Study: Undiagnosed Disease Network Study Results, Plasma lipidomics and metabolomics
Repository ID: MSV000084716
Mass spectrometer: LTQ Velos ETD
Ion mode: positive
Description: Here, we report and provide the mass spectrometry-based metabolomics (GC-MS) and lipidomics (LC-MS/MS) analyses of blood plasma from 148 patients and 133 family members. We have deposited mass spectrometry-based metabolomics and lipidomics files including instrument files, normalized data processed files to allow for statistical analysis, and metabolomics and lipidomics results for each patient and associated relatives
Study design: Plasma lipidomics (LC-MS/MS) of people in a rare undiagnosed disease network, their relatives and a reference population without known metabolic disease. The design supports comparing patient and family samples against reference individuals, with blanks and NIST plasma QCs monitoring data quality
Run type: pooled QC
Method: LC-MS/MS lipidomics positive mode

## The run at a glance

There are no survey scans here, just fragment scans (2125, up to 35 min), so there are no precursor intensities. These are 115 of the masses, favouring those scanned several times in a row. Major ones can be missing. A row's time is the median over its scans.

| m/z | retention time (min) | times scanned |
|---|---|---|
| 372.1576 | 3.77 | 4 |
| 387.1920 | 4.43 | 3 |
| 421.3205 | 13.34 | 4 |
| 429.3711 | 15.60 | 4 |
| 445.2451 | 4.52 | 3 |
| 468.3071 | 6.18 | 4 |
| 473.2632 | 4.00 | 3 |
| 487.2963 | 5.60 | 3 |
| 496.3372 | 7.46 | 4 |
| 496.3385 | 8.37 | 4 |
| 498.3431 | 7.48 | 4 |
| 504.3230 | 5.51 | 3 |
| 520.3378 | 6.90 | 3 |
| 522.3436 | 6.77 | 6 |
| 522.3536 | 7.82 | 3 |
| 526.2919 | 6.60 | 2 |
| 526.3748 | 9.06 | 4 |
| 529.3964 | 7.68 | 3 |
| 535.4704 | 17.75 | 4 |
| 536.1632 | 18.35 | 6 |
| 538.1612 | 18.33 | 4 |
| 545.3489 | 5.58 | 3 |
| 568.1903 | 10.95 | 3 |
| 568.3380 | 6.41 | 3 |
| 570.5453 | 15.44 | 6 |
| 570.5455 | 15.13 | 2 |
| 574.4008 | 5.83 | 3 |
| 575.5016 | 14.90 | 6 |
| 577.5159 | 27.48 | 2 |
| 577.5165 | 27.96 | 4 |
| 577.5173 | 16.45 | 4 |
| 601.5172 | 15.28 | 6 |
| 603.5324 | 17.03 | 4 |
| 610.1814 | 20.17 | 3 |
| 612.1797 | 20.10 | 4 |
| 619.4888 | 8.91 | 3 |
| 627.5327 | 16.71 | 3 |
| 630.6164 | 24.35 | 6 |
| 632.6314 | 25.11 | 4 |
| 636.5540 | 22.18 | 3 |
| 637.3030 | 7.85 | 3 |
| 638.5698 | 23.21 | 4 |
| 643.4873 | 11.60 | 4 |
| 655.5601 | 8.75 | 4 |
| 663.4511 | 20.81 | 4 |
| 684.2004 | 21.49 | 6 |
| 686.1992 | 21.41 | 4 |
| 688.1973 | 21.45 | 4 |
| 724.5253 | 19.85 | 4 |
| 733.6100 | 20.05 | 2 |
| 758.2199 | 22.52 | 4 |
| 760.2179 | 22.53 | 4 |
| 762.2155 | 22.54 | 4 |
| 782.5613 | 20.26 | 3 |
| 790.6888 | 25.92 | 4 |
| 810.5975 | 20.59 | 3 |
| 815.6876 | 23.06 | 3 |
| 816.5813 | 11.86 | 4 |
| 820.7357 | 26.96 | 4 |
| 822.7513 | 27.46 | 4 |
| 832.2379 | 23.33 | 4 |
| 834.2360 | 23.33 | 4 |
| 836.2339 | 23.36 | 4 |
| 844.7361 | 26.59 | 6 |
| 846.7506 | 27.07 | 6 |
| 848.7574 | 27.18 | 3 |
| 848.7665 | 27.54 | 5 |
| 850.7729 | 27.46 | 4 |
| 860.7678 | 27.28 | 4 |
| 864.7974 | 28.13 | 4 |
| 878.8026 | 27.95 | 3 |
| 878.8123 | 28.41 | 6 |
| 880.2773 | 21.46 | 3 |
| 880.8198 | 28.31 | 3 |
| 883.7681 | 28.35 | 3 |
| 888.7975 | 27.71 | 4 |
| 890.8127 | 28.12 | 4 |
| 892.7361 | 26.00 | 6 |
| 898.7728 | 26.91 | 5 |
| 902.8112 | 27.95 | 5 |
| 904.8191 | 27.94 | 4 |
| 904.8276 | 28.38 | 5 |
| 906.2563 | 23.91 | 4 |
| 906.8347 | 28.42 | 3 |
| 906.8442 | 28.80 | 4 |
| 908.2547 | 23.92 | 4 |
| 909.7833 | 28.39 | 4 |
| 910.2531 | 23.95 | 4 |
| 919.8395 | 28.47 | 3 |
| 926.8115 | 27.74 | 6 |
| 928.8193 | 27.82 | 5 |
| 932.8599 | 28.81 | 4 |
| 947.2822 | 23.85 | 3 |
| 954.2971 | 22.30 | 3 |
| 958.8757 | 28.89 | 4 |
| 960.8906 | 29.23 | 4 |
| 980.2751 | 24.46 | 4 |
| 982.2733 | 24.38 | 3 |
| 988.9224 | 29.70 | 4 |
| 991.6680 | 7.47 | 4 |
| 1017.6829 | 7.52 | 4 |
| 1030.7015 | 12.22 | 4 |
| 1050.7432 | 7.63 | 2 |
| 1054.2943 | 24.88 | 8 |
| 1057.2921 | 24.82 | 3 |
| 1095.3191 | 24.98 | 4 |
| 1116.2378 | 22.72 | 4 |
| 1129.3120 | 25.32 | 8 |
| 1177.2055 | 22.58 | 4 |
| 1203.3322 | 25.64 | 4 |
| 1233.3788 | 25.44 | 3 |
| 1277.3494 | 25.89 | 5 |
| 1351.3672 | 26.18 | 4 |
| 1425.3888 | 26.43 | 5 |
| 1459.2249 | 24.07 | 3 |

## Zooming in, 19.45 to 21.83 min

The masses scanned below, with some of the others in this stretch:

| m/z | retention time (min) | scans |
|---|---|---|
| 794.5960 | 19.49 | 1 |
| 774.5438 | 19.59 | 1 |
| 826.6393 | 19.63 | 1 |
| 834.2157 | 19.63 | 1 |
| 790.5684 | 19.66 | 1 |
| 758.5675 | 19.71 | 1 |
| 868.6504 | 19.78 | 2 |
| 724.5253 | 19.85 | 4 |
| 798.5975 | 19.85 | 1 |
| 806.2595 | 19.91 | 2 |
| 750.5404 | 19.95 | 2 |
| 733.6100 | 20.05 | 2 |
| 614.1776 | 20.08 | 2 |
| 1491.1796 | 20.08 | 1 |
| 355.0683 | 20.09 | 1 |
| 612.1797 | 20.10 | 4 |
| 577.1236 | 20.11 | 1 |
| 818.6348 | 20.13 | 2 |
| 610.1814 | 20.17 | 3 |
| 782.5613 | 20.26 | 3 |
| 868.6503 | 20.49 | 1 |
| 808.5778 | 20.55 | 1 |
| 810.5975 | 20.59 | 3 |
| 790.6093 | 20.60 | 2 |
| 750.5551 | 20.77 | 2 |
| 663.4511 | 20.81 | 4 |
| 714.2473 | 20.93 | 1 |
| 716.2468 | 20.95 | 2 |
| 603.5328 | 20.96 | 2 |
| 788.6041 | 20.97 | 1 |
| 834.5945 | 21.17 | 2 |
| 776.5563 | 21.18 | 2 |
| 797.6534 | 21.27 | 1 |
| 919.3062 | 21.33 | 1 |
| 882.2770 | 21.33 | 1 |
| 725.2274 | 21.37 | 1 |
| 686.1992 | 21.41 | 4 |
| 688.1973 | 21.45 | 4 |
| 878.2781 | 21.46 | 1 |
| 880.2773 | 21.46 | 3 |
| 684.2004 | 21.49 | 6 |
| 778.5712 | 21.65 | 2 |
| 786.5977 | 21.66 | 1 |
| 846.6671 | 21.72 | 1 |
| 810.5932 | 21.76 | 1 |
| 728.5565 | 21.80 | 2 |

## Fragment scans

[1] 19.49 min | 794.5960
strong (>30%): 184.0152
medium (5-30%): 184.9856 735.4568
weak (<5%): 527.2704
A weak lead: PC O-38:6, C46H82NO7P, [M+H]+. The selected precursor is its M+2 isotope peak. Estimated probability 0.50.

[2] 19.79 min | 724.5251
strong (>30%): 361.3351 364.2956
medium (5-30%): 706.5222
Composition C41H75NO7P+; not identified further. Estimated probability 0.98. Likely class: Glycerophospholipids. This scan alone may not settle the call.
Peak assignments:
- 361.3351 C24H43NO+•
- 364.2956 C19H43NO3P+

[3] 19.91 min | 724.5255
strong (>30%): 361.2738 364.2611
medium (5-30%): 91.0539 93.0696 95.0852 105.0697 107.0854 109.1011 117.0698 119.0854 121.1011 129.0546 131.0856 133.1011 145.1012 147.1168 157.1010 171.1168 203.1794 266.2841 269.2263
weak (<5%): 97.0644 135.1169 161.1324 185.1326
Composition C41H75NO7P+; not identified further. Estimated probability 1.00. Likely class: Glycerophospholipids.
Peak assignments:
- 91.0539 C7H7+
- 93.0696 C7H9+
- 95.0852 C7H11+
- 97.0644 C6H9O+
- 105.0697 C8H9+
- 107.0854 C8H11+
- 109.1011 C8H13+
- 117.0698 C9H9+
- 119.0854 C9H11+
- 121.1011 C9H13+
- 129.0546 C6H9O3+
- 131.0856 C10H11+
- 133.1011 C10H13+
- 135.1169 C10H15+
- 145.1012 C11H13+
- 147.1168 C11H15+
- 157.1010 C12H13+
- 161.1324 C12H17+
- 171.1168 C13H15+
- 185.1326 C14H17+
- 203.1794 C15H23+
- 266.2841 C18H36N+
- 269.2263 C20H29+
- 361.2738 C23H37O3+

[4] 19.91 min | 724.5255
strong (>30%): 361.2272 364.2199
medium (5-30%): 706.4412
Tentative composition C41H75NO7P+. This scan alone may not settle the call. Estimated probability 0.74.

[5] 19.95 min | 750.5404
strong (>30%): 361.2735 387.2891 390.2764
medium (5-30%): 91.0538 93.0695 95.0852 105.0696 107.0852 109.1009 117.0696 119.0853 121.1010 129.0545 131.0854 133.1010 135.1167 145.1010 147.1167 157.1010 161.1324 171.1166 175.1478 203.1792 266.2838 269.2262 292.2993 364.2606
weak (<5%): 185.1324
Composition C43H77NO7P+; not identified further. Estimated probability 1.00. Likely class: Glycerophospholipids.
Peak assignments:
- 91.0538 C7H7+
- 93.0695 C7H9+
- 95.0852 C7H11+
- 105.0696 C8H9+
- 107.0852 C8H11+
- 109.1009 C8H13+
- 117.0696 C9H9+
- 119.0853 C9H11+
- 121.1010 C9H13+
- 129.0545 C6H9O3+
- 131.0854 C10H11+
- 133.1010 C10H13+
- 135.1167 C10H15+
- 145.1010 C11H13+
- 147.1167 C11H15+
- 157.1010 C12H13+
- 161.1324 C12H17+
- 171.1166 C13H15+
- 175.1478 C13H19+
- 185.1324 C14H17+
- 203.1792 C15H23+
- 266.2838 C18H36N+
- 269.2262 C20H29+
- 292.2993 C20H38N+
- 361.2735 C23H37O3+
- 364.2606 C18H39NO4P+
- 387.2891 C25H39O3+

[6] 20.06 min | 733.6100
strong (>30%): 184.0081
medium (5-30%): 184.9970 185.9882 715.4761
Tentative composition C41H84N2O6P+. The selected precursor is its M+2 isotope peak.

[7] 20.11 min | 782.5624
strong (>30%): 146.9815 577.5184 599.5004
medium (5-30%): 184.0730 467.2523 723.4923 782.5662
Lipid PC 34:1 (C42H82NO8P, [M+Na]+); chains and positions are not fixed. Estimated probability 0.97.
Peak assignments:
- 146.9815 C2H5NaO4P+
- 467.2523 C23H41NaO6P+
- 723.4923 C39H73NaO8P+ (loss of C3H9N)
- 782.5662 C42H82NNaO8P+ precursor

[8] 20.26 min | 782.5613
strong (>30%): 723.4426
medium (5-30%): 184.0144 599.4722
Composition C42H82NNaO8P+; not identified further. This scan alone may not settle the call. Some main peaks are unassigned, so the spectrum may be mixed.

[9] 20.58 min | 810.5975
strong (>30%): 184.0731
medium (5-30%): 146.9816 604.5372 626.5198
Ion C46H85NO8P+, likely [M+H]+ of C46H84NO8P; structure open. Estimated probability 0.99. Likely class: Glycerophospholipids.
Peak assignments:
- 184.0731 C5H15NO4P+

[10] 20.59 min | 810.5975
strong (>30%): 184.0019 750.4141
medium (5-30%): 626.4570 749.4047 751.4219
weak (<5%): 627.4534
Tentative composition C46H85NO8P+. Some main peaks are unassigned, so the spectrum may be mixed.

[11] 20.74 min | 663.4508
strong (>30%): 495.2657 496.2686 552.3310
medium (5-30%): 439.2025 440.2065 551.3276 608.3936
Likely Tris(2,4-di-tert-butylphenyl)phosphate, CC(C)(C)c1ccc(OP(=O)(Oc2ccc(C(C)(C)C)cc2C(C)(C)C)Oc2ccc(C(C)(C)C)cc2C(C)(C)C)c(C(C)(C)C)c1 (C42H63O4P, [M+H]+).

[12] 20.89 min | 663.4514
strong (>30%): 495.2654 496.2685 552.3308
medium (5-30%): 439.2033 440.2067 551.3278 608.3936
Likely Tris(2,4-di-tert-butylphenyl)phosphate, CC(C)(C)c1ccc(OP(=O)(Oc2ccc(C(C)(C)C)cc2C(C)(C)C)Oc2ccc(C(C)(C)C)cc2C(C)(C)C)c(C(C)(C)C)c1 (C42H63O4P, [M+H]+).

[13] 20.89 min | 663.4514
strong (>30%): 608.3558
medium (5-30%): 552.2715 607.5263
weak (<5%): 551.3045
Composition C42H64O4P+; not identified further. This scan alone may not settle the call. Some main peaks are unassigned, so the spectrum may be mixed.

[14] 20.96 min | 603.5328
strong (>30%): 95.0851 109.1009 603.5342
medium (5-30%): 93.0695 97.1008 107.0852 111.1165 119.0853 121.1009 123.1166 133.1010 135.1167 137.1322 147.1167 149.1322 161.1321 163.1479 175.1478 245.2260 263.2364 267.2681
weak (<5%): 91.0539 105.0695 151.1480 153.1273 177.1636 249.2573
Ion C39H71O4+, likely [M+H-H2O]+ of C39H72O5; structure open. Estimated probability 0.92. Likely class: Glycerolipids.
Peak assignments:
- 91.0539 C7H7+
- 93.0695 C7H9+
- 95.0851 C7H11+
- 97.1008 C7H13+
- 105.0695 C8H9+
- 107.0852 C8H11+
- 109.1009 C8H13+
- 111.1165 C8H15+
- 119.0853 C9H11+
- 121.1009 C9H13+
- 123.1166 C9H15+
- 133.1010 C10H13+
- 135.1167 C10H15+
- 137.1322 C10H17+
- 147.1167 C11H15+
- 149.1322 C11H17+
- 151.1480 C11H19+
- 153.1273 C10H17O+
- 161.1321 C12H17+
- 163.1479 C12H19+
- 175.1478 C13H19+
- 177.1636 C13H21+
- 245.2260 C18H29+
- 249.2573 C18H33+
- 263.2364 C18H31O+
- 267.2681 C18H35O+
- 603.5342 C39H71O4+ precursor

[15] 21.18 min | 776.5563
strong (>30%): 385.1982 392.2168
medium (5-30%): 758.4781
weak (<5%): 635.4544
Composition C45H79NO7P+; not identified further. Estimated probability 0.98. Likely class: Glycerophospholipids. This scan alone may not settle the call.
Peak assignments:
- 392.2168 C18H35NO6P+

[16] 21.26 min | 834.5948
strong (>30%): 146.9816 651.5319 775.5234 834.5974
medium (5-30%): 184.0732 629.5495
Tentative composition C46H86NNaO8P+. Estimated probability 0.59. Likely class: Glycerophospholipids.
Peak assignments:
- 146.9816 C2H5NaO4P+
- 775.5234 C43H77NaO8P+ (loss of C3H9N)
- 834.5974 C46H86NNaO8P+ precursor

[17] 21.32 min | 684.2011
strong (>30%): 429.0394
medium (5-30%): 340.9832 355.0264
Likely siloxane background ion. This scan alone may not settle the call. Estimated probability 0.93.

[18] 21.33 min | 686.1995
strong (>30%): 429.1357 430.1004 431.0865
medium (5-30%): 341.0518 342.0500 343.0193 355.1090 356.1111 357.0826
Likely siloxane background ion. This scan alone may not settle the call. Estimated probability 0.93.

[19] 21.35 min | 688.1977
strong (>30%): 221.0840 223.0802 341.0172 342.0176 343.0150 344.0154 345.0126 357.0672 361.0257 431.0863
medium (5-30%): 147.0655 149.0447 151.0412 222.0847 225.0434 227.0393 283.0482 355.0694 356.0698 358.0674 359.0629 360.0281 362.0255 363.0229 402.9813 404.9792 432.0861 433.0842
Formula candidates: C34H35NNaO13+ 0.11.

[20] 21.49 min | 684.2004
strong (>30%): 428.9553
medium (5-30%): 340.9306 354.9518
Likely siloxane background ion. This scan alone may not settle the call. Estimated probability 0.93.

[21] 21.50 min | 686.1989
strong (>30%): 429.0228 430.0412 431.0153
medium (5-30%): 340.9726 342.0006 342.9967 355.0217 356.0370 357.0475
Likely siloxane background ion. This scan alone may not settle the call. Estimated probability 0.93.

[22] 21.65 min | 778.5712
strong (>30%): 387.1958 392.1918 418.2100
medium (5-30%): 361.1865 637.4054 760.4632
Composition C45H81NO7P+; not identified further. This scan alone may not settle the call.

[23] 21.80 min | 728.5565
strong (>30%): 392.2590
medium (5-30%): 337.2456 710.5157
A weak lead: PE 36:1, C41H80NO8P, [M+H-H2O]+. This scan alone may not settle the call. Estimated probability 0.67.
Peak assignments:
- 392.2590 C26H34NO2+

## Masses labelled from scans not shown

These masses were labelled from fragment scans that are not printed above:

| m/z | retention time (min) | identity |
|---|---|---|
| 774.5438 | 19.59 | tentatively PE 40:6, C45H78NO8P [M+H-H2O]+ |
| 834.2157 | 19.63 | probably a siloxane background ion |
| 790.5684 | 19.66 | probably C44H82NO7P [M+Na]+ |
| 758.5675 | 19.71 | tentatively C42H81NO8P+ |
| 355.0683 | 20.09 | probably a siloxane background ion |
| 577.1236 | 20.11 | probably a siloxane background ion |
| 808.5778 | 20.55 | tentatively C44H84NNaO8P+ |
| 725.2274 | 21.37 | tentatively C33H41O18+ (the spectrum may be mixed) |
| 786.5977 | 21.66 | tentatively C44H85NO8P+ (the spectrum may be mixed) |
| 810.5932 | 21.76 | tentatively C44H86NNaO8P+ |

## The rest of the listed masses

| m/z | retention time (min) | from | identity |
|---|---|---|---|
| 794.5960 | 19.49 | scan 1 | perhaps an isotope peak of C46H83NO7P+ |
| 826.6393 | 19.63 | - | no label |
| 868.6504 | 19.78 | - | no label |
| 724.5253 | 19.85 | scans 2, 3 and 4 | probably C41H75NO7P+ |
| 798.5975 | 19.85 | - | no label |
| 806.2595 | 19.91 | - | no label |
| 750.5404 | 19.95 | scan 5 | C43H77NO7P+ |
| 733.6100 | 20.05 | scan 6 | perhaps an isotope peak of C41H84N2O6P+ |
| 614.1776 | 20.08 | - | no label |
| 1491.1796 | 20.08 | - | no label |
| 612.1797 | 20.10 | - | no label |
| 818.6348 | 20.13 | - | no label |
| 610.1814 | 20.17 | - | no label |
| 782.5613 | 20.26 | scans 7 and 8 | PC 34:1, C42H82NO8P [M+Na]+ |
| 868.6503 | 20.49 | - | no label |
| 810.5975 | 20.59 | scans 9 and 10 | probably C46H84NO8P [M+H]+ |
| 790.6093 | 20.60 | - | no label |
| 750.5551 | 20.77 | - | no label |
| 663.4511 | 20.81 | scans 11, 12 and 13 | likely Tris(2,4-di-tert-butylphenyl)phosphate, C42H63O4P [M+H]+, usually a lab contaminant |
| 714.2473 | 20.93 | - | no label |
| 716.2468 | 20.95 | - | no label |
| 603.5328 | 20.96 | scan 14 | probably C39H72O5 [M+H-H2O]+ |
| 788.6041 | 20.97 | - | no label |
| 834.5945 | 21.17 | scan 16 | tentatively C46H86NNaO8P+ |
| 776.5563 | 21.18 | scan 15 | probably C45H79NO7P+ |
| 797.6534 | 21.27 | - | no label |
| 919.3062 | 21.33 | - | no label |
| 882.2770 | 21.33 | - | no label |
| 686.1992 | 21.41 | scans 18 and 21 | probably a siloxane background ion |
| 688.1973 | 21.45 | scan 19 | no label |
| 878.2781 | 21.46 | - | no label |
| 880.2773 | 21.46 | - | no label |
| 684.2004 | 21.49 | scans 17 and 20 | probably a siloxane background ion |
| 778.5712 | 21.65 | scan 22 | probably C45H81NO7P+ |
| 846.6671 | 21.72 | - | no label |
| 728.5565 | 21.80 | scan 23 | tentatively PE 36:1, C41H80NO8P [M+H-H2O]+ |